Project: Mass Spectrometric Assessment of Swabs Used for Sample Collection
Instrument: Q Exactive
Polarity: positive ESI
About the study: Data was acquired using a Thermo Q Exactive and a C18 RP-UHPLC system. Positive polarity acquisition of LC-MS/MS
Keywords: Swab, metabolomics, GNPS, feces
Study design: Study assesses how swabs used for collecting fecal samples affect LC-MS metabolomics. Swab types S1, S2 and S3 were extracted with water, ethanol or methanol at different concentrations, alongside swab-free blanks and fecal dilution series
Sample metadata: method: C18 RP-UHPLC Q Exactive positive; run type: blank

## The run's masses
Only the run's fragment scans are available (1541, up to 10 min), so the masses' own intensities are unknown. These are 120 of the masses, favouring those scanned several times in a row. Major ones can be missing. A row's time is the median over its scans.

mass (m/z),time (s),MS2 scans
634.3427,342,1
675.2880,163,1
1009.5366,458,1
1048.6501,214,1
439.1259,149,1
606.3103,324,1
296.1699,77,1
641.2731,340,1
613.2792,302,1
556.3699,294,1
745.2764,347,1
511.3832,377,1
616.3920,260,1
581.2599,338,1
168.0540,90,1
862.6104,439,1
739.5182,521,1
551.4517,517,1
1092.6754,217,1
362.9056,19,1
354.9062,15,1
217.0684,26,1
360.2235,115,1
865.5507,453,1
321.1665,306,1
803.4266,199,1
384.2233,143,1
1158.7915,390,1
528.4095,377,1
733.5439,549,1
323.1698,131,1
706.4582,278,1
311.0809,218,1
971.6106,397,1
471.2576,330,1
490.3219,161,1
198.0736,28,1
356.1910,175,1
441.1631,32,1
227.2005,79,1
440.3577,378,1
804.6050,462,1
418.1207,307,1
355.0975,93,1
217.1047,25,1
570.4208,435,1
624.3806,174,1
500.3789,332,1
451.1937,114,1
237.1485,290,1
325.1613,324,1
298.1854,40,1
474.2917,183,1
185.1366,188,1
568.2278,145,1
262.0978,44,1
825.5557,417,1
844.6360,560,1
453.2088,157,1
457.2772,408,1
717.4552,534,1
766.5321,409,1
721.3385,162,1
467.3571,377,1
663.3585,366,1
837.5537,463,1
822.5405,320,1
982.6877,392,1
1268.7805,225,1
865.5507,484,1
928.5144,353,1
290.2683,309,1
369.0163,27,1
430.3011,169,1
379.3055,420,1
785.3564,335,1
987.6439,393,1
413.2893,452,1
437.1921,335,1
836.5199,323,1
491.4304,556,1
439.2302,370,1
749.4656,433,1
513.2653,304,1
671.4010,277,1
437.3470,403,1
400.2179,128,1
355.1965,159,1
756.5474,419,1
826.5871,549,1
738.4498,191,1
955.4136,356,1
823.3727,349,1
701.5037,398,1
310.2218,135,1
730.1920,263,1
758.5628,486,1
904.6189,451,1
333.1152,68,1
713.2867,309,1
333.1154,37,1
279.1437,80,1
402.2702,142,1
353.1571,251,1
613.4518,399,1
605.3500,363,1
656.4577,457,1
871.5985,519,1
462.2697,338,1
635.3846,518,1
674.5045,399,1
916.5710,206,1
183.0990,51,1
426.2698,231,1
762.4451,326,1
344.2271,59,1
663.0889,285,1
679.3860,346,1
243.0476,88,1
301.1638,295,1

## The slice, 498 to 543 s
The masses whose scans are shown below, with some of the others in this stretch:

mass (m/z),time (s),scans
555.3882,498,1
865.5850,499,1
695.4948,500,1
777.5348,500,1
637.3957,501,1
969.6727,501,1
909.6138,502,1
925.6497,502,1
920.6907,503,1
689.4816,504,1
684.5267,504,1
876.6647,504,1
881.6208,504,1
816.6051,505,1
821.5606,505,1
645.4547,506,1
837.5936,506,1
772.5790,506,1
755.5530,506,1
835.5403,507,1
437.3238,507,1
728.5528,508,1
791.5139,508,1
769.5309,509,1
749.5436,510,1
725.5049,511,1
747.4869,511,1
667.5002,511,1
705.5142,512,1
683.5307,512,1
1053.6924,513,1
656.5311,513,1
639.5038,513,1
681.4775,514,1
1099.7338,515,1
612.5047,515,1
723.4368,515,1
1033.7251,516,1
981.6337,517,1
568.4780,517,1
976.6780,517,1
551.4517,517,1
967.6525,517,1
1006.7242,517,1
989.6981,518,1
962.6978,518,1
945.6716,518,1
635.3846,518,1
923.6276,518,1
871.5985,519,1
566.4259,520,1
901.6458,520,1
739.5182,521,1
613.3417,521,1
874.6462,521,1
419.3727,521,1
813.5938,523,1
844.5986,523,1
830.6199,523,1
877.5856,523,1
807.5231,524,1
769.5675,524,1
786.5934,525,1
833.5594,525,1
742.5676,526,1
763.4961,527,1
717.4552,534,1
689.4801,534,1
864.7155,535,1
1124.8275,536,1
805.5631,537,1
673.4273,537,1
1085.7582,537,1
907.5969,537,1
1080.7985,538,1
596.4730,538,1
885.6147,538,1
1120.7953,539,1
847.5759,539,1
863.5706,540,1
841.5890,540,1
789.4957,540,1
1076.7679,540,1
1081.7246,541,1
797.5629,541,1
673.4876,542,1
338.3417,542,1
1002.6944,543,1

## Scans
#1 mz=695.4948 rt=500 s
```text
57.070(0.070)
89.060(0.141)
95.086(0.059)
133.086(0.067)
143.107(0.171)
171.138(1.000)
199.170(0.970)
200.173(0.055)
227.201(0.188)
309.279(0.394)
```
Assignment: Best ion formula, uncertain: C36H71O12+. Another ion of the same compound would help confirm this.
Peak assignments:
  57.070 C4H9+
  89.060 C4H9O2+
  95.086 C7H11+
  143.107 C8H15O2+
  171.138 C10H19O2+
  199.170 C12H23O2+
  227.201 C14H27O2+
  309.279 C20H37O2+

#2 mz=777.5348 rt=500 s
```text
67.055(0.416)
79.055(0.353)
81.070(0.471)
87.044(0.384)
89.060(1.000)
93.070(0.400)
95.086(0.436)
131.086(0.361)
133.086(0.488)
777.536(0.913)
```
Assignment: Best ion formula, uncertain: C39H78NaO13+. Another ion of the same compound would help confirm this.
Peak assignments:
  67.055 C5H7+
  79.055 C6H7+
  81.070 C6H9+
  87.044 C4H7O2+
  89.060 C4H9O2+
  93.070 C7H9+
  95.086 C7H11+
  777.536 C39H78NaO13+ (precursor)

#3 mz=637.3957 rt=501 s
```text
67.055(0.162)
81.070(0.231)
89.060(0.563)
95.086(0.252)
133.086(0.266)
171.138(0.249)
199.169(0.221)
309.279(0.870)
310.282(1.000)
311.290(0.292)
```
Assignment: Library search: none. Formula: undetermined. Small ions: 171.138 C10H19O2+, 95.086 C7H11+, 89.060 C4H9O2+, 81.070 C6H9+, 67.055 C5H7+. Possible markers: 89.060 (polyethylene glycol unit).

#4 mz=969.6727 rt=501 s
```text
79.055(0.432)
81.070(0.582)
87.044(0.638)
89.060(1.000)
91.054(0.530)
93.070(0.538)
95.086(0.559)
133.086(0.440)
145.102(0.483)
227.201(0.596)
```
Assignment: C48H98NaO17+; most likely C48H98O17 as [M+Na]+. No structure assigned. Another ion of the same compound would help confirm this.
Peak assignments:
  79.055 C6H7+
  81.070 C6H9+
  87.044 C4H7O2+
  89.060 C4H9O2+
  91.054 C7H7+
  93.070 C7H9+
  95.086 C7H11+
  145.102 C11H13+
  227.201 C14H27O2+

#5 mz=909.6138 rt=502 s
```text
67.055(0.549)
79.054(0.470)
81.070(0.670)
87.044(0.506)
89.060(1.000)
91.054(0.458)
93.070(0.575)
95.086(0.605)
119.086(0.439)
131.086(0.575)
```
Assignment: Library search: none. Formula: undetermined. Small ions: 119.086 C9H11+, 95.086 C7H11+, 93.070 C7H9+, 91.054 C7H7+, 89.060 C4H9O2+, 87.044 C4H7O2+, 81.070 C6H9+, 79.054 C6H7+, 67.055 C5H7+. Possible markers: 91.054 (benzyl or tropylium), 89.060 (polyethylene glycol unit).

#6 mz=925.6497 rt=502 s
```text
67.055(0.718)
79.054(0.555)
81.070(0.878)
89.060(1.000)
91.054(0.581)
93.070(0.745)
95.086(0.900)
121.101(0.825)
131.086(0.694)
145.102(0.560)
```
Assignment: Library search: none. Formula: undetermined. Small ions: 145.102 C11H13+, 121.101 C9H13+, 95.086 C7H11+, 93.070 C7H9+, 91.054 C7H7+, 89.060 C4H9O2+, 81.070 C6H9+, 79.054 C6H7+, 67.055 C5H7+. Possible markers: 91.054 (benzyl or tropylium), 89.060 (polyethylene glycol unit).

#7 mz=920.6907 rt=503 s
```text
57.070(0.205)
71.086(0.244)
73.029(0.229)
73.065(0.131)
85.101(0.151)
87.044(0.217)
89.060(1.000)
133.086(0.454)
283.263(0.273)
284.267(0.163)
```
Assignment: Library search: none. Formula: undetermined. Small ions: 89.060 C4H9O2+, 87.044 C4H7O2+, 85.101 C6H13+, 73.065 C4H9O+, 73.029 C3H5O2+, 71.086 C5H11+. Possible markers: 89.060 (polyethylene glycol unit).

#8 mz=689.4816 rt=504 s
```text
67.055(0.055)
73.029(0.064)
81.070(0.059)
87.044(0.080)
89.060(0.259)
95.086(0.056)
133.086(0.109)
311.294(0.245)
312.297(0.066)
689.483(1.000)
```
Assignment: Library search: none. Ranked ion formulas (unconfirmed): C37H69O11+, score 0.14. Small ions: 95.086 C7H11+, 89.060 C4H9O2+, 87.044 C4H7O2+, 81.070 C6H9+, 73.029 C3H5O2+, 67.055 C5H7+. Possible markers: 89.060 (polyethylene glycol unit).

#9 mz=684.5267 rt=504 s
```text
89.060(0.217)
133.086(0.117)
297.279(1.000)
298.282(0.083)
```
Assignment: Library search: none. Ranked ion formulas (unconfirmed): C35H74NO11+, score 0.08. Small ions: 89.060 C4H9O2+. Possible markers: 89.060 (polyethylene glycol unit).

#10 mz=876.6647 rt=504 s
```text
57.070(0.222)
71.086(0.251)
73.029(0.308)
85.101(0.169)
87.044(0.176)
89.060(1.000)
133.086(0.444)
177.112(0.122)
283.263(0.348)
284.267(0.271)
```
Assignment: Tentatively CCCCCCCCCCCCCCCCOCCOCCOCCOCCOCCOCCOCCOCCOCCOCCOCCOCCOCCOCCO or a related isomer (C44H90O15, [M+NH4]+). This scan alone may not settle the call.
Peak assignments:
  57.070 C4H9+
  71.086 C5H11+
  73.029 C3H5O2+
  85.101 C6H13+
  87.044 C4H7O2+
  89.060 C4H9O2+
  283.263 C18H35O2+
Chance of each structure for C44H90O15 [M+NH4]+:
  CCCCCCCCCCCCCCCCOCCOCCOCCOCCOCCOCCOCCOCCOCCOCCOCCOCCOCCOCCO, p=0.34
  other, p=0.66

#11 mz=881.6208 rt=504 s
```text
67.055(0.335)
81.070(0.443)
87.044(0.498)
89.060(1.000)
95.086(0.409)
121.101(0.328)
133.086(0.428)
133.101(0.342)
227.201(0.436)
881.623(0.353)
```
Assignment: Elutes with scan 10, and the two masses fit one molecule, C44H90O15, as [M+NH4]+ there and [M+Na]+ here. Without that clue: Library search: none. Formula: undetermined. Small ions: 121.101 C9H13+, 95.086 C7H11+, 89.060 C4H9O2+, 87.044 C4H7O2+, 81.070 C6H9+, 67.055 C5H7+. Possible markers: 89.060 (polyethylene glycol unit).

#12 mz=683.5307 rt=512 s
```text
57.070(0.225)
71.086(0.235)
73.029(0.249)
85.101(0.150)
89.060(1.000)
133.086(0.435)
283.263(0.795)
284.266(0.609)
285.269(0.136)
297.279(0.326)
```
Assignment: Best ion formula, uncertain: C36H75O11+.
Peak assignments:
  57.070 C4H9+
  71.086 C5H11+
  73.029 C3H5O2+
  85.101 C6H13+
  89.060 C4H9O2+
  283.263 C18H35O2+
  297.279 C19H37O2+
Chance of each structure for C36H74O11 [M+H]+:
  CCCCCCCCCCCCCCCCOCCOCCOCCOCCOCCOCCOCCOCCOCCOCCO, p=0.45
  other, p=0.55

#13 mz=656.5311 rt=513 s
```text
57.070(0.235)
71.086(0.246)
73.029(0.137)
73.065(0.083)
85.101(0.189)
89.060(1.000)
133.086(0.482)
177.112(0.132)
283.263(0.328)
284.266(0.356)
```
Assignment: Tentatively CCCCCCCCCCCCCCCCOCCOCCOCCOCCOCCOCCOCCOCCOCCO or a related isomer (C34H70O10, [M+NH4]+).
Peak assignments:
  57.070 C4H9+
  71.086 C5H11+
  73.029 C3H5O2+
  73.065 C4H9O+
  85.101 C6H13+
  283.263 C18H35O2+
Chance of each structure for C34H70O10 [M+NH4]+:
  CCCCCCCCCCCCCCCCOCCOCCOCCOCCOCCOCCOCCOCCOCCO, p=0.36
  other, p=0.64

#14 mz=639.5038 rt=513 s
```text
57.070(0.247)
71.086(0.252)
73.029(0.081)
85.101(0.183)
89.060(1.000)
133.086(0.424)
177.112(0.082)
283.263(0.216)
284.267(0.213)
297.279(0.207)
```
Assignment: Comes out with scan 13, and together they fit one molecule, C34H70O10, as [M+NH4]+ there and [M+H]+ here. So this ion is probably C34H71O10+.
Peak assignments:
  57.070 C4H9+
  71.086 C5H11+
  73.029 C3H5O2+
  85.101 C6H13+
  283.263 C18H35O2+
  297.279 C19H37O2+
Chance of each structure for C34H70O10 [M+H]+:
  CCCCCCCCCCCCCCCCOCCOCCOCCOCCOCCOCCOCCOCCOCCO, p=0.53
  other, p=0.47

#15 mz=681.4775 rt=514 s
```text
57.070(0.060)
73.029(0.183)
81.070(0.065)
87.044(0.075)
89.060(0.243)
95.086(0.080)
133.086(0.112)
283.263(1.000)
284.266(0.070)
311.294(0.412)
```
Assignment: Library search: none. Ranked ion formulas (unconfirmed): C35H69O12+, score 0.15. Small ions: 95.086 C7H11+, 89.060 C4H9O2+, 87.044 C4H7O2+, 81.070 C6H9+, 73.029 C3H5O2+, 57.070 C4H9+. Possible markers: 89.060 (polyethylene glycol unit).

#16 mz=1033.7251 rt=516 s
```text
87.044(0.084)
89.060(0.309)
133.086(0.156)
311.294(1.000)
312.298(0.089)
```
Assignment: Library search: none. Formula: undetermined. Small ions: 89.060 C4H9O2+, 87.044 C4H7O2+. Possible markers: 89.060 (polyethylene glycol unit).

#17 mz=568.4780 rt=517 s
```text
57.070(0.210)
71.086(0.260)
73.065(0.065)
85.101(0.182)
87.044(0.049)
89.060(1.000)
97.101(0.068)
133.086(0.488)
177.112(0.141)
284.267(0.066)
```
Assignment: Tentatively CCCCCCCCCCCCCCCCOCCOCCOCCOCCOCCOCCOCCO or a related isomer (C30H62O8, [M+NH4]+).
Peak assignments:
  57.070 C4H9+
  71.086 C5H11+
  73.065 C4H9O+
  85.101 C6H13+
  87.044 C4H7O2+
  97.101 C7H13+

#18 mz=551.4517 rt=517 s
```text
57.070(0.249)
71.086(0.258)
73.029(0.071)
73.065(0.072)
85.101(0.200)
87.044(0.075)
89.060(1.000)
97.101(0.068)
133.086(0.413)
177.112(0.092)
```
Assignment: Appears at about the same time as scan 17, and the two masses fit one molecule, C30H62O8, as [M+NH4]+ there and [M+H]+ here. That would make the ion C30H63O8+.
Peak assignments:
  57.070 C4H9+
  71.086 C5H11+
  73.029 C3H5O2+
  73.065 C4H9O+
  85.101 C6H13+
  87.044 C4H7O2+
  97.101 C7H13+

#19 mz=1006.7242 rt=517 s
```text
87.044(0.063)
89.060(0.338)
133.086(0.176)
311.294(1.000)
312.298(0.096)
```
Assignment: C50H104NO18+; most likely C50H100O18 as [M+NH4]+. No structure assigned.
Peak assignments:
  87.044 C4H7O2+
  89.060 C4H9O2+
  311.294 C20H39O2+
Chance of each structure for C50H100O18 [M+NH4]+:
  CCCCCCCCCCCCCCCCCC(=O)OCCOCCOCCOCCOCCOCCOCCOCCOCCOCCOCCOCCOCCOCCOCCOCCO (in silico), p=0.21
  other, p=0.79

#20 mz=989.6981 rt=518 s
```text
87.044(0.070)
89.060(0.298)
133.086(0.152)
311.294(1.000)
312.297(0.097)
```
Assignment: Appears at about the same time as scan 19, and the two masses fit one molecule, C50H100O18, as [M+NH4]+ there and [M+H]+ here. The ion is then C50H101O18+.
Peak assignments:
  87.044 C4H7O2+
  89.060 C4H9O2+
  311.294 C20H39O2+

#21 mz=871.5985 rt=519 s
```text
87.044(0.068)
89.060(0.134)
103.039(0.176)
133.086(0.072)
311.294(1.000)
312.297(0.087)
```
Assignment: Tentatively CCCCCCCCCCCCCCCCCC(=O)OCCOCCOCCOCCOCCOCCOCCOCCOCCOCCOCCOCCOCC(=O)O or a related isomer (C44H86O16, [M+H]+).
Peak assignments:
  87.044 C4H7O2+
  89.060 C4H9O2+
  103.039 C4H7O3+
  311.294 C20H39O2+

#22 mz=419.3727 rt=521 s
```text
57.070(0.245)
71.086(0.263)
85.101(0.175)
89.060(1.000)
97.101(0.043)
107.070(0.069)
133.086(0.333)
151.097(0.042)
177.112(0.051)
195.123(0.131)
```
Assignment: C24H51O5+; most likely C24H50O5 as [M+H]+. No structure assigned.
Peak assignments:
  57.070 C4H9+
  71.086 C5H11+
  85.101 C6H13+
  97.101 C7H13+
  107.070 C4H11O3+
  151.097 C6H15O4+
  195.123 C8H19O5+
Chance of each structure for C24H50O5 [M+H]+:
  2-[2-[2-(2-hexadecoxyethoxy)ethoxy]ethoxy]ethanol, CCCCCCCCCCCCCCCCOCCOCCOCCOCCO, p=0.49
  other, p=0.51

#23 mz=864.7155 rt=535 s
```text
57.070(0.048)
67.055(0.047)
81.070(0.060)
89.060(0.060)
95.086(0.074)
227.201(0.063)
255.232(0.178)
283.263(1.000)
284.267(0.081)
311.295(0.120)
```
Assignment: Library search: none. Formula: undetermined. Small ions: 95.086 C7H11+, 89.060 C4H9O2+, 81.070 C6H9+.

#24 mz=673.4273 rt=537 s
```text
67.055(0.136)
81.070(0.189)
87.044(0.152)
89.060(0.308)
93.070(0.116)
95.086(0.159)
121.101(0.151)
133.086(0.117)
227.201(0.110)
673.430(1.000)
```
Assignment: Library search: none. Ranked ion formulas (unconfirmed): C34H61N2O11+, score 0.21. Small ions: 121.101 C9H13+, 95.086 C7H11+, 93.070 C7H9+, 89.060 C4H9O2+, 87.044 C4H7O2+, 81.070 C6H9+, 67.055 C5H7+. Possible markers: 89.060 (polyethylene glycol unit).

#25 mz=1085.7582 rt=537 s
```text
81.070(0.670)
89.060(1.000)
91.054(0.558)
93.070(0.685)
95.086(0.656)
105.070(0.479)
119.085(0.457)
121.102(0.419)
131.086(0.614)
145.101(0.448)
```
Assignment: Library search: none. Formula: undetermined. Small ions: 145.101 C11H13+, 121.102 C9H13+, 119.085 C9H11+, 105.070 C8H9+, 95.086 C7H11+, 93.070 C7H9+, 91.054 C7H7+, 89.060 C4H9O2+, 81.070 C6H9+. Possible markers: 91.054 (benzyl or tropylium), 89.060 (polyethylene glycol unit).

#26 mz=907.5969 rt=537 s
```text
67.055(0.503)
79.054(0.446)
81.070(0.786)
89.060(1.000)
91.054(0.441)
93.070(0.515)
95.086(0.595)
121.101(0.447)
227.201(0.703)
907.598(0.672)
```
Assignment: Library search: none. Formula: undetermined. Small ions: 121.101 C9H13+, 95.086 C7H11+, 93.070 C7H9+, 91.054 C7H7+, 89.060 C4H9O2+, 81.070 C6H9+, 79.054 C6H7+, 67.055 C5H7+. Possible markers: 91.054 (benzyl or tropylium), 89.060 (polyethylene glycol unit).

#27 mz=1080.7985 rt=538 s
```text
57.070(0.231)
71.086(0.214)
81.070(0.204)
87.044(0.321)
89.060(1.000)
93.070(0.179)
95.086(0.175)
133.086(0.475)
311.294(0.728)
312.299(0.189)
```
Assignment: Tentatively CCCCCCCCCCCCCCCCCCOCCOCCOCCOCCOCCOCCOCCOCCOCCOCCOCCOCCOCCOCCOCCOCCOCCOCCO or a related isomer (C54H110O19, [M+NH4]+). This scan alone may not settle the call.
Peak assignments:
  57.070 C4H9+
  71.086 C5H11+
  81.070 C6H9+
  87.044 C4H7O2+
  89.060 C4H9O2+
  93.070 C7H9+
  95.086 C7H11+
  311.294 C20H39O2+
Chance of each structure for C54H110O19 [M+NH4]+:
  CCCCCCCCCCCCCCCCCCOCCOCCOCCOCCOCCOCCOCCOCCOCCOCCOCCOCCOCCOCCOCCOCCOCCOCCO, p=0.36
  other, p=0.64

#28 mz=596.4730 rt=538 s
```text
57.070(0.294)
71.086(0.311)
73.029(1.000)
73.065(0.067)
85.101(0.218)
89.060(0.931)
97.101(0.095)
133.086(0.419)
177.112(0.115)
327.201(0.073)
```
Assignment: Best ion formula, uncertain: C31H66NO9+. The call may need more than this one scan.
Peak assignments:
  57.070 C4H9+
  71.086 C5H11+
  73.029 C3H5O2+
  73.065 C4H9O+
  85.101 C6H13+
  97.101 C7H13+
  327.201 C14H31O8+
Chance of each structure for C31H62O9 [M+NH4]+:
  CCCCCCCCCCCCCCCCC(=O)OCCOCCOCCOCCOCCOCCOCCO (in silico), p=0.11
  other, p=0.89

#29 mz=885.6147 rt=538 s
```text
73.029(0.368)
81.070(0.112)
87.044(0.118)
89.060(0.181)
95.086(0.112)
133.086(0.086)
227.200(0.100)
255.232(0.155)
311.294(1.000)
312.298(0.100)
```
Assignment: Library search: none. Formula: undetermined. Small ions: 95.086 C7H11+, 89.060 C4H9O2+, 87.044 C4H7O2+, 81.070 C6H9+, 73.029 C3H5O2+. Possible markers: 89.060 (polyethylene glycol unit).

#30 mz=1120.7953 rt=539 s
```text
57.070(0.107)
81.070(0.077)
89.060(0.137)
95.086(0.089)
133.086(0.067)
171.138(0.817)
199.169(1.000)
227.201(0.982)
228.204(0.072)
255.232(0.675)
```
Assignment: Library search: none. Formula: undetermined. Small ions: 171.138 C10H19O2+, 95.086 C7H11+, 89.060 C4H9O2+, 81.070 C6H9+.

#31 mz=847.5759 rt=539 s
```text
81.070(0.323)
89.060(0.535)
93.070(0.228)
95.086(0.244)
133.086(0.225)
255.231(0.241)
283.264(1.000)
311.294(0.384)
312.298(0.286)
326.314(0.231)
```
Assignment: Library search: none. Formula: undetermined. Small ions: 95.086 C7H11+, 93.070 C7H9+, 89.060 C4H9O2+, 81.070 C6H9+. Possible markers: 89.060 (polyethylene glycol unit).

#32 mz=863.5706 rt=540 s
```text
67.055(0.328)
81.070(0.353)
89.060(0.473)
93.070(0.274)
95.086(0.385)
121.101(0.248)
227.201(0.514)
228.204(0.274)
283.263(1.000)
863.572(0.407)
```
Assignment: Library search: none. Formula: undetermined. Small ions: 121.101 C9H13+, 95.086 C7H11+, 93.070 C7H9+, 89.060 C4H9O2+, 81.070 C6H9+, 67.055 C5H7+. Possible markers: 89.060 (polyethylene glycol unit).

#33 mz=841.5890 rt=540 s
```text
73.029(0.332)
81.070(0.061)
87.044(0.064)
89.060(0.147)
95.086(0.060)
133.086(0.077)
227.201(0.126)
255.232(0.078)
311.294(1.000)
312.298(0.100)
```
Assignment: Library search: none. Formula: undetermined. Small ions: 95.086 C7H11+, 89.060 C4H9O2+, 87.044 C4H7O2+, 81.070 C6H9+, 73.029 C3H5O2+.

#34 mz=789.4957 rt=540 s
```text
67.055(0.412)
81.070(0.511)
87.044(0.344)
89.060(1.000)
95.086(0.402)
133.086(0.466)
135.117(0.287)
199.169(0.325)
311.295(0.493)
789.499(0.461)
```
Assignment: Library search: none. Formula: undetermined. Small ions: 135.117 C10H15+, 95.086 C7H11+, 89.060 C4H9O2+, 87.044 C4H7O2+, 81.070 C6H9+, 67.055 C5H7+. Possible markers: 89.060 (polyethylene glycol unit).

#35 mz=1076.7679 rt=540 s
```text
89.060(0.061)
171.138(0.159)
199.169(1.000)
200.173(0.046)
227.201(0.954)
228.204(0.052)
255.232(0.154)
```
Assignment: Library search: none. Formula: undetermined. Small ions: 171.138 C10H19O2+, 89.060 C4H9O2+.

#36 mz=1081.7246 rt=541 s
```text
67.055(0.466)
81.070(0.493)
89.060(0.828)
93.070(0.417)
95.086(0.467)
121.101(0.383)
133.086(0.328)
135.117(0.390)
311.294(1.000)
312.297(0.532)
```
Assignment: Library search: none. Formula: undetermined. Small ions: 135.117 C10H15+, 121.101 C9H13+, 95.086 C7H11+, 93.070 C7H9+, 89.060 C4H9O2+, 81.070 C6H9+, 67.055 C5H7+. Possible markers: 89.060 (polyethylene glycol unit).

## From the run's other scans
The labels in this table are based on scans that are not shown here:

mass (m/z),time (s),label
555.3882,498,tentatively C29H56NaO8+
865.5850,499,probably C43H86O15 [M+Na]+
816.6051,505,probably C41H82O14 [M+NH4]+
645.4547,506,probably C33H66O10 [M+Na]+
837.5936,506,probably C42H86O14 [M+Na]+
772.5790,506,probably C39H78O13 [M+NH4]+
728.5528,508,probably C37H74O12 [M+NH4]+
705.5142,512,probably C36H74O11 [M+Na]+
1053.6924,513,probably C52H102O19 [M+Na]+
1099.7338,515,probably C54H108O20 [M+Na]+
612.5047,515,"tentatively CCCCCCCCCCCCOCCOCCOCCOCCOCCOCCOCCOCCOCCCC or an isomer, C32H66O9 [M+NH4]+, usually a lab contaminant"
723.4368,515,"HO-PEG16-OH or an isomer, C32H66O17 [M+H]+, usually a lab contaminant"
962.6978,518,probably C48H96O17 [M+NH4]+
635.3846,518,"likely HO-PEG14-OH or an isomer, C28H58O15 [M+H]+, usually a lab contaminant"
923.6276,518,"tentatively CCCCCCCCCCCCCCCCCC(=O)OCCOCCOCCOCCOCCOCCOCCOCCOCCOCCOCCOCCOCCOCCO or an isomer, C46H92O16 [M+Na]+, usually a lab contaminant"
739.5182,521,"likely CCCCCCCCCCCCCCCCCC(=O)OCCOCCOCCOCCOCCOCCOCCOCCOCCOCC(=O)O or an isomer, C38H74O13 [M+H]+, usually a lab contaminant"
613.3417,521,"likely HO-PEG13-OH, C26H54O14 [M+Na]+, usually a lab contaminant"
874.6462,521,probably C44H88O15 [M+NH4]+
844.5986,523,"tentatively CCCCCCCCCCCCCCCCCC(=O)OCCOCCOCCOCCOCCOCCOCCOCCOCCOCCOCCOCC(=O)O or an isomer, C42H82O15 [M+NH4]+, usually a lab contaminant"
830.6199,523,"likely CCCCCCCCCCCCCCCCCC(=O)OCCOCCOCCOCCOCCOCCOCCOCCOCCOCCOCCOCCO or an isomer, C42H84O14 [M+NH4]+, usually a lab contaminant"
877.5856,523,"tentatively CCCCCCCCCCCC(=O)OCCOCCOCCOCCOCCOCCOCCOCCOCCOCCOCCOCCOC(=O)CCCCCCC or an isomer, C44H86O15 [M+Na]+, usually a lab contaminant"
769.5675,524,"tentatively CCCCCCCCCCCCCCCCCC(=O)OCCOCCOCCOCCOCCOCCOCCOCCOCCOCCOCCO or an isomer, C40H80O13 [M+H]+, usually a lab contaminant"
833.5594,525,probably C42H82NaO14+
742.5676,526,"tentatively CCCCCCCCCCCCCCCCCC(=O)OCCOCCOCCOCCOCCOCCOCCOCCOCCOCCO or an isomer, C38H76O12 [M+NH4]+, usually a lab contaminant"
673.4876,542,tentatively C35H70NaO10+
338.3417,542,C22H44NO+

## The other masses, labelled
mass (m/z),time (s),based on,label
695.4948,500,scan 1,tentatively C36H71O12+
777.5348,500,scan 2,tentatively C39H78NaO13+
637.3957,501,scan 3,unknown
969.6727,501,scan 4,probably C48H98O17 [M+Na]+
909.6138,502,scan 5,unknown
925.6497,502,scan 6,unknown
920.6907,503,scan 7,unknown
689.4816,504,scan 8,unknown
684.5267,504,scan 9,unknown
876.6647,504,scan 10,"tentatively CCCCCCCCCCCCCCCCOCCOCCOCCOCCOCCOCCOCCOCCOCCOCCOCCOCCOCCOCCO or an isomer, C44H90O15 [M+NH4]+, usually a lab contaminant"
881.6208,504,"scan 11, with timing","probably [M+Na]+ of the molecule that gives 876.6647 (C44H90O15), usually a lab contaminant"
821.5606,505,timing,probably [M+Na]+ of the molecule that gives 816.6051 (C41H82O14)
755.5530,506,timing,probably [M+H]+ of the molecule that gives 772.5790 (C39H78O13)
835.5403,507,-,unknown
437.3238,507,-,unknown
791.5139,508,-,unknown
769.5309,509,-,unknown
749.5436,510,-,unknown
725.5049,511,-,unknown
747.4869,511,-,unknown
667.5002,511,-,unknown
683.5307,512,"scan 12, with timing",probably [M+H]+ of the molecule that gives 705.5142 (C36H74O11)
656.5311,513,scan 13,"tentatively CCCCCCCCCCCCCCCCOCCOCCOCCOCCOCCOCCOCCOCCOCCO or an isomer, C34H70O10 [M+NH4]+, usually a lab contaminant"
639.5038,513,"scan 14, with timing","probably [M+H]+ of the molecule that gives 656.5311 (tentatively CCCCCCCCCCCCCCCCOCCOCCOCCOCCOCCOCCOCCOCCOCCO or an isomer), usually a lab contaminant"
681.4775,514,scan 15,unknown
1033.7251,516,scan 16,unknown
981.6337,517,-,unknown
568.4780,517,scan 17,"tentatively CCCCCCCCCCCCCCCCOCCOCCOCCOCCOCCOCCOCCO or an isomer, C30H62O8 [M+NH4]+, usually a lab contaminant"
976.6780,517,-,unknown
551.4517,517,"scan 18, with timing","probably [M+H]+ of the molecule that gives 568.4780 (tentatively CCCCCCCCCCCCCCCCOCCOCCOCCOCCOCCOCCOCCO or an isomer), usually a lab contaminant"
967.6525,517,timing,probably [M+Na]+ of the molecule that gives 962.6978 (C48H96O17)
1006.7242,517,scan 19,probably C50H100O18 [M+NH4]+
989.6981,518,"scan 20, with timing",probably [M+H]+ of the molecule that gives 1006.7242 (C50H100O18)
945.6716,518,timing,probably [M+H]+ of the molecule that gives 962.6978 (C48H96O17)
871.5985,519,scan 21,"tentatively CCCCCCCCCCCCCCCCCC(=O)OCCOCCOCCOCCOCCOCCOCCOCCOCCOCCOCCOCCOCC(=O)O or an isomer, C44H86O16 [M+H]+, usually a lab contaminant"
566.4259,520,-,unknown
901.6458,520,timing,"probably [M+H]+ of the molecule that gives 923.6276 (C46H92O16), usually a lab contaminant"
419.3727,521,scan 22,probably C24H50O5 [M+H]+
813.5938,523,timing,"probably [M+H]+ of the molecule that gives 830.6199 (C42H84O14), usually a lab contaminant"
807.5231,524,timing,"probably [M+K]+ of the molecule that gives 769.5675 (C40H80O13), usually a lab contaminant"
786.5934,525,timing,"probably [M+NH4]+ of the molecule that gives 769.5675 (C40H80O13), usually a lab contaminant"
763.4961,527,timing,"probably [M+K]+ of the molecule that gives 742.5676 (C38H76O12), usually a lab contaminant"
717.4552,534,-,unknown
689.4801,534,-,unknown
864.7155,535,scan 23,unknown
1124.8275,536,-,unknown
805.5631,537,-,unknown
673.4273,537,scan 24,unknown
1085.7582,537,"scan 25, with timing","probably [M+Na]+ of the molecule that gives 1080.7985 (C54H110O19), usually a lab contaminant"
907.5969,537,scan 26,unknown
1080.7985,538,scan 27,"tentatively CCCCCCCCCCCCCCCCCCOCCOCCOCCOCCOCCOCCOCCOCCOCCOCCOCCOCCOCCOCCOCCOCCOCCOCCO or an isomer, C54H110O19 [M+NH4]+, usually a lab contaminant"
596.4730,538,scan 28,tentatively C31H66NO9+
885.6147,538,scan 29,unknown
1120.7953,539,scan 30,unknown
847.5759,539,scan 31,unknown
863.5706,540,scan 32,unknown
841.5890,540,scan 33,unknown
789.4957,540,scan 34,unknown
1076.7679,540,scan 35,unknown
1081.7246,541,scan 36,unknown
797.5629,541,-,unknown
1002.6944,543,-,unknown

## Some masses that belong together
- At 504 s, 2 masses probably come from one molecule, tentatively CCCCCCCCCCCCCCCCOCCOCCOCCOCCOCCOCCOCCOCCOCCOCCOCCOCCOCCOCCO or an isomer (C44H90O15), usually a lab contaminant: 876.6647 [M+NH4]+ and 881.6208 [M+Na]+.
- At 505 s, 2 masses probably come from one molecule, C41H82O14: 816.6051 [M+NH4]+ and 821.5606 [M+Na]+.
- At 506 s, 2 masses probably come from one molecule, C39H78O13: 772.5790 [M+NH4]+ and 755.5530 [M+H]+.
- At 512 s, 2 masses probably come from one molecule, C36H74O11: 705.5142 [M+Na]+ and 683.5307 [M+H]+.
- At 513 s, 2 masses probably come from one molecule, tentatively CCCCCCCCCCCCCCCCOCCOCCOCCOCCOCCOCCOCCOCCOCCO or an isomer (C34H70O10), usually a lab contaminant: 656.5311 [M+NH4]+ and 639.5038 [M+H]+.
- At 517 s, 2 masses probably come from one molecule, tentatively CCCCCCCCCCCCCCCCOCCOCCOCCOCCOCCOCCOCCO or an isomer (C30H62O8), usually a lab contaminant: 568.4780 [M+NH4]+ and 551.4517 [M+H]+.
- At 517 s, 2 masses probably come from one molecule, C50H100O18: 1006.7242 [M+NH4]+ and 989.6981 [M+H]+.
- At 518 s, 3 masses probably come from one molecule, C48H96O17: 962.6978 [M+NH4]+, 945.6716 [M+H]+ and 967.6525 [M+Na]+.
- At 518 s, 2 masses probably come from one molecule, tentatively CCCCCCCCCCCCCCCCCC(=O)OCCOCCOCCOCCOCCOCCOCCOCCOCCOCCOCCOCCOCCOCCO or an isomer (C46H92O16), usually a lab contaminant: 923.6276 [M+Na]+ and 901.6458 [M+H]+.
- At 523 s, 2 masses probably come from one molecule, likely CCCCCCCCCCCCCCCCCC(=O)OCCOCCOCCOCCOCCOCCOCCOCCOCCOCCOCCOCCO or an isomer (C42H84O14), usually a lab contaminant: 830.6199 [M+NH4]+ and 813.5938 [M+H]+.
- At 524 s, 3 masses probably come from one molecule, tentatively CCCCCCCCCCCCCCCCCC(=O)OCCOCCOCCOCCOCCOCCOCCOCCOCCOCCOCCO or an isomer (C40H80O13), usually a lab contaminant: 769.5675 [M+H]+, 786.5934 [M+NH4]+ and 807.5231 [M+K]+.
- At 526 s, 2 masses probably come from one molecule, tentatively CCCCCCCCCCCCCCCCCC(=O)OCCOCCOCCOCCOCCOCCOCCOCCOCCOCCO or an isomer (C38H76O12), usually a lab contaminant: 742.5676 [M+NH4]+ and 763.4961 [M+K]+.
- At 538 s, 2 masses probably come from one molecule, tentatively CCCCCCCCCCCCCCCCCCOCCOCCOCCOCCOCCOCCOCCOCCOCCOCCOCCOCCOCCOCCOCCOCCOCCOCCO or an isomer (C54H110O19), usually a lab contaminant: 1080.7985 [M+NH4]+ and 1085.7582 [M+Na]+.